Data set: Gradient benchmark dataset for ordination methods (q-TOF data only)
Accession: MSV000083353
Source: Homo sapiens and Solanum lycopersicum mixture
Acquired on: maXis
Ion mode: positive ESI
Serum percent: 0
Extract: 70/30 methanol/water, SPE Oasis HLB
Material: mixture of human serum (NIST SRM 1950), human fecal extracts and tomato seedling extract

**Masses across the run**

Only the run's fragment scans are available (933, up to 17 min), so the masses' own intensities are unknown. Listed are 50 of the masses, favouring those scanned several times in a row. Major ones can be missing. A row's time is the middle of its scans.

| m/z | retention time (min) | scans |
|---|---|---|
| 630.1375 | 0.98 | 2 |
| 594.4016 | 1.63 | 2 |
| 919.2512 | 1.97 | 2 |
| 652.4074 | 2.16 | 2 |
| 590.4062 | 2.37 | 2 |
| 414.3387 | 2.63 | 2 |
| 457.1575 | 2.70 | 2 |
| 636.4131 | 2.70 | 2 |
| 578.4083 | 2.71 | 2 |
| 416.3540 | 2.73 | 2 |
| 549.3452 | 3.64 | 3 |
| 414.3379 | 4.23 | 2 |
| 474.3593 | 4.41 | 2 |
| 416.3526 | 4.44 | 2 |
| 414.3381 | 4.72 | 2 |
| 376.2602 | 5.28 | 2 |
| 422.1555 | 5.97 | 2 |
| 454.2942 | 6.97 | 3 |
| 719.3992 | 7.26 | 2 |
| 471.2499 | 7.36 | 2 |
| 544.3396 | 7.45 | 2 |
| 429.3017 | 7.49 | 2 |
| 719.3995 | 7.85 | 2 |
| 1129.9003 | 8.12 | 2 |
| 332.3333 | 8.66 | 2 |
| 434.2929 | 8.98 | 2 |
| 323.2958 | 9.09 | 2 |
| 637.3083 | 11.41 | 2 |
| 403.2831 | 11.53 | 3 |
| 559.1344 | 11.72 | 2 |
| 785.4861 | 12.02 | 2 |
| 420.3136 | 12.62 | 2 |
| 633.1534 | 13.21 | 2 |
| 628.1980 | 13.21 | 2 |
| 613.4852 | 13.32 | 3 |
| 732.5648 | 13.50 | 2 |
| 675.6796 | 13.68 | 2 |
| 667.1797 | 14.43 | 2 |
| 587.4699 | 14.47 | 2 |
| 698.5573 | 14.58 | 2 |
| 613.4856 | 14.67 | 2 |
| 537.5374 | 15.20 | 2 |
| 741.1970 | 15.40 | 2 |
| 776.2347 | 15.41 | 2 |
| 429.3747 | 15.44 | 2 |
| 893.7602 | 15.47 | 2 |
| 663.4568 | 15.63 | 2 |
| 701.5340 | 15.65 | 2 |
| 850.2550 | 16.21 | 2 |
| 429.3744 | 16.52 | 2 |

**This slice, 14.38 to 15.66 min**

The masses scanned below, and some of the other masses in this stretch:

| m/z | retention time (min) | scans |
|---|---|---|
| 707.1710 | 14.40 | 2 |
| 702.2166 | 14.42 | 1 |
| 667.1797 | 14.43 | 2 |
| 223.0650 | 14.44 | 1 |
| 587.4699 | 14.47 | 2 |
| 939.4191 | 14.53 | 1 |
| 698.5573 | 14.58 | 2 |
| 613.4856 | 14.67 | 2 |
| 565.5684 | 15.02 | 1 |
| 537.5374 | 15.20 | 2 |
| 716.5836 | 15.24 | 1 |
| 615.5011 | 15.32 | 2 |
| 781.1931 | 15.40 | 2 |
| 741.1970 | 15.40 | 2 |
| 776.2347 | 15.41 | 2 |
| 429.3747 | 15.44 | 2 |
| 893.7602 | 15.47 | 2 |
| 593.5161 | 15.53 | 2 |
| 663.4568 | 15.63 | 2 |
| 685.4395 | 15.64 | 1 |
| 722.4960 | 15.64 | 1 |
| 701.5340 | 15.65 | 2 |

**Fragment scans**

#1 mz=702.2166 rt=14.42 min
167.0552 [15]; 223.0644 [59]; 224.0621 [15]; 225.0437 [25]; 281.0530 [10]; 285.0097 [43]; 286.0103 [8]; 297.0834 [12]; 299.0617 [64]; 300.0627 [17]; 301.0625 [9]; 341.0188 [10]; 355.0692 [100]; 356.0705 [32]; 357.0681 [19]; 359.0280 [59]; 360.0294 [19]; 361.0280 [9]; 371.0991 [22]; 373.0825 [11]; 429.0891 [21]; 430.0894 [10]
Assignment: Reads as siloxane background ion. Confidence 0.95.

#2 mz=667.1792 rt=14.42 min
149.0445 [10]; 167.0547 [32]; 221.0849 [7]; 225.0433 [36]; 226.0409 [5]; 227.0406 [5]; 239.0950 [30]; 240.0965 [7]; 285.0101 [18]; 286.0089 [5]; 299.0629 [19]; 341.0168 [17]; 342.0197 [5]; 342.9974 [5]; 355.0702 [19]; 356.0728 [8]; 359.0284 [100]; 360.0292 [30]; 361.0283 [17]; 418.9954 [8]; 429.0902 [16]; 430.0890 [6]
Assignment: Reads as siloxane background ion. Confidence 0.95.

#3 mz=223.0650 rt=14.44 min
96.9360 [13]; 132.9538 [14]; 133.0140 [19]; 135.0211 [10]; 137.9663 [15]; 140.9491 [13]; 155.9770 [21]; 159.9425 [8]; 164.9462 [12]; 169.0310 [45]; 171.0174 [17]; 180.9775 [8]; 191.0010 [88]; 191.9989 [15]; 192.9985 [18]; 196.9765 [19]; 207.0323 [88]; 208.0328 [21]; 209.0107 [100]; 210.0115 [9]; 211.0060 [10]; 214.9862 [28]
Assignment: Reads as metal adduct ion. Confidence 0.67.

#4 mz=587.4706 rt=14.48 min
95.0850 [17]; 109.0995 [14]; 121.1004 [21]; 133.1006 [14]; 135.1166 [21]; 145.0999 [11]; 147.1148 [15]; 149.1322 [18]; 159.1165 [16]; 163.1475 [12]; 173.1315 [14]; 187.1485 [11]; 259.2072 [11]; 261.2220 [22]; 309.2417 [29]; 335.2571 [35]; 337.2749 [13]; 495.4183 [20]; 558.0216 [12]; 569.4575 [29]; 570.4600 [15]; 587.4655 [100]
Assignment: The ion is C37H63O5+. Confidence 0.98. Likely class: Glycerolipids.
Fragment ions:
587.4655 precursor
570.4600 C37H62O4+•
569.4575 C37H61O4+ (loss of H2O)
495.4183 C34H55O2+ (loss of C3H8O3)
335.2571 C21H35O3+
309.2417 C19H33O3+
261.2220 C18H29O+
187.1485 C14H19+
173.1315 C13H17+
163.1475 C12H19+
159.1165 C12H15+
149.1322 C11H17+
145.0999 C11H13+
135.1166 C10H15+
133.1006 C10H13+
121.1004 C9H13+
95.0850 C7H11+

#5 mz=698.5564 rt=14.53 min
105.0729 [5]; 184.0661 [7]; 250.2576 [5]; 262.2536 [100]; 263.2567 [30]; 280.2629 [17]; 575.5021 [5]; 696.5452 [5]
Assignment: Likely formula C40H75NO8 ([M+H]+, ion C40H76NO8+). Confidence 0.97.
Fragment ions:
575.5021 C37H67O4+
280.2629 C18H34NO+
262.2536 C18H32N+

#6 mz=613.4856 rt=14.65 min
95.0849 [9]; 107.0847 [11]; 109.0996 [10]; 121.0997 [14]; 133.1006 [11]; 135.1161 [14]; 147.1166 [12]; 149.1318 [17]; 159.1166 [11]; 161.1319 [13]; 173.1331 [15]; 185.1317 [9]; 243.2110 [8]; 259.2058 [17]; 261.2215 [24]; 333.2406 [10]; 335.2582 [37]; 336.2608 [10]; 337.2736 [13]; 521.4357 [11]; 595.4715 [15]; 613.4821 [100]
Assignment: The ion is C39H65O5+. Confidence 1.00.
Fragment ions:
613.4821 precursor
595.4715 C39H63O4+ (loss of H2O)
521.4357 C36H57O2+ (loss of C3H8O3)
337.2736 C21H37O3+
335.2582 C21H35O3+
333.2406 C21H33O3+
261.2215 C18H29O+
259.2058 C18H27O+
243.2110 C18H27+
185.1317 C14H17+
161.1319 C12H17+
159.1166 C12H15+
149.1318 C11H17+
147.1166 C11H15+
135.1161 C10H15+
133.1006 C10H13+
121.0997 C9H13+
107.0847 C8H11+
95.0849 C7H11+

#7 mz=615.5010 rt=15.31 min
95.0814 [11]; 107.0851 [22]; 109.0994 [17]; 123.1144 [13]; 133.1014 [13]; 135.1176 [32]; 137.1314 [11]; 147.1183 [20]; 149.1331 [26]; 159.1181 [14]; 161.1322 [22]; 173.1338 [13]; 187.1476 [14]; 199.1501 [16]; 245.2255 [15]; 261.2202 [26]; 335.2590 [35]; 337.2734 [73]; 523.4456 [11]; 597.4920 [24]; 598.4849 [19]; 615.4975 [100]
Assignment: The ion is C39H67O5+. This scan alone may not settle the call.

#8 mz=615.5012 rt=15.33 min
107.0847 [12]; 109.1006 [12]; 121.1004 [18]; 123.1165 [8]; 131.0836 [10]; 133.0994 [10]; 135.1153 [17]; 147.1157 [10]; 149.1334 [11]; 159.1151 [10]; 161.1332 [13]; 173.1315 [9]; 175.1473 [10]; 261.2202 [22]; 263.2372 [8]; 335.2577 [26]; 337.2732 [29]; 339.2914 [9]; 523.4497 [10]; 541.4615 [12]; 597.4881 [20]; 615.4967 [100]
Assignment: Likely formula C39H66O5 ([M+H]+, ion C39H67O5+). Confidence 0.97.
Fragment ions:
615.4967 precursor
597.4881 C39H65O4+ (loss of H2O)
541.4615 C36H61O3+ (loss of C3H6O2)
523.4497 C36H59O2+ (loss of C3H8O3)
337.2732 C21H37O3+
335.2577 C21H35O3+
263.2372 C18H31O+
261.2202 C18H29O+
175.1473 C13H19+
173.1315 C13H17+
147.1157 C11H15+
123.1165 C9H15+
121.1004 C9H13+
109.1006 C8H13+
107.0847 C8H11+

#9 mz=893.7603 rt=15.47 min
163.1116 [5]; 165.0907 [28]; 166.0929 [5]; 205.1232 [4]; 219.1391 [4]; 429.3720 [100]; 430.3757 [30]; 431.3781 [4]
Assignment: The ion is C58H101O6+. Confidence 0.97.
Fragment ions:
429.3720 C29H49O2+
165.0907 C10H13O2+
163.1116 C11H15O+

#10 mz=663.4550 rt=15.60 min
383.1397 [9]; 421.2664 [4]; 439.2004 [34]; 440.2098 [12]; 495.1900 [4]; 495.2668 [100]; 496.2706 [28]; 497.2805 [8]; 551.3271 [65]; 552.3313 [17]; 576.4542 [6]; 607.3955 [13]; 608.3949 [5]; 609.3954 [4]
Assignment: Tris(2,4-di-tert-butylphenyl)phosphate, C42H63O4P, [M+H]+, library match (level 2). SMILES CC(C)(C)c1ccc(OP(=O)(Oc2ccc(C(C)(C)C)cc2C(C)(C)C)Oc2ccc(C(C)(C)C)cc2C(C)(C)C)c(C(C)(C)C)c1.
Fragment ions:
551.3271 C34H48O4P+
495.2668 C30H40O4P+
440.2098 C26H33O4P+•
439.2004 C26H32O4P+
383.1397 C22H24O4P+

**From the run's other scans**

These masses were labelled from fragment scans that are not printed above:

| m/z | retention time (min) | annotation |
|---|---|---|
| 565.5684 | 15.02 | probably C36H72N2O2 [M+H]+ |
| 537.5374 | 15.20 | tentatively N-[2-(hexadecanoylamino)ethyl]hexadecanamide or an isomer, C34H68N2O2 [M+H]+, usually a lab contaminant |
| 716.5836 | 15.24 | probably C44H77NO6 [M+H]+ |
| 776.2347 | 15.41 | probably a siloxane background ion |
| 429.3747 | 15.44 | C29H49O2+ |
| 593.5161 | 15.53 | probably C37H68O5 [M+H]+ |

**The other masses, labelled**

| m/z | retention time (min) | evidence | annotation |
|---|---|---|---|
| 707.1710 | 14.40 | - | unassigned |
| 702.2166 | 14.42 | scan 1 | probably a siloxane background ion |
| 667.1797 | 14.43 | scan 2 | probably a siloxane background ion |
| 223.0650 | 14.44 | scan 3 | probably a metal adduct ion |
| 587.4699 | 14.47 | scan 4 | C37H63O5+ |
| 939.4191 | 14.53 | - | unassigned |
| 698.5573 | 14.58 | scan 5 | probably C40H75NO8 [M+H]+ |
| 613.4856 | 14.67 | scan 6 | C39H65O5+ |
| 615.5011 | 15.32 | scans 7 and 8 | probably C39H66O5 [M+H]+ |
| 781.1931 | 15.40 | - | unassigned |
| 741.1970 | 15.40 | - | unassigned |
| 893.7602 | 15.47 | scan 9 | C58H101O6+ |
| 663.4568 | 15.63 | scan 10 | putatively Tris(2,4-di-tert-butylphenyl)phosphate, C42H63O4P [M+H]+, usually a lab contaminant |
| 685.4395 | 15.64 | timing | probably [M+Na]+ of the molecule that gives 663.4568 (putatively Tris(2,4-di-tert-butylphenyl)phosphate), usually a lab contaminant |
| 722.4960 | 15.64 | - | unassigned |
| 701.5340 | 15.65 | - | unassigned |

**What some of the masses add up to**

- At 15.63 min, 2 masses probably come from one molecule, putatively Tris(2,4-di-tert-butylphenyl)phosphate (C42H63O4P), usually a lab contaminant: 663.4568 [M+H]+ and 685.4395 [M+Na]+.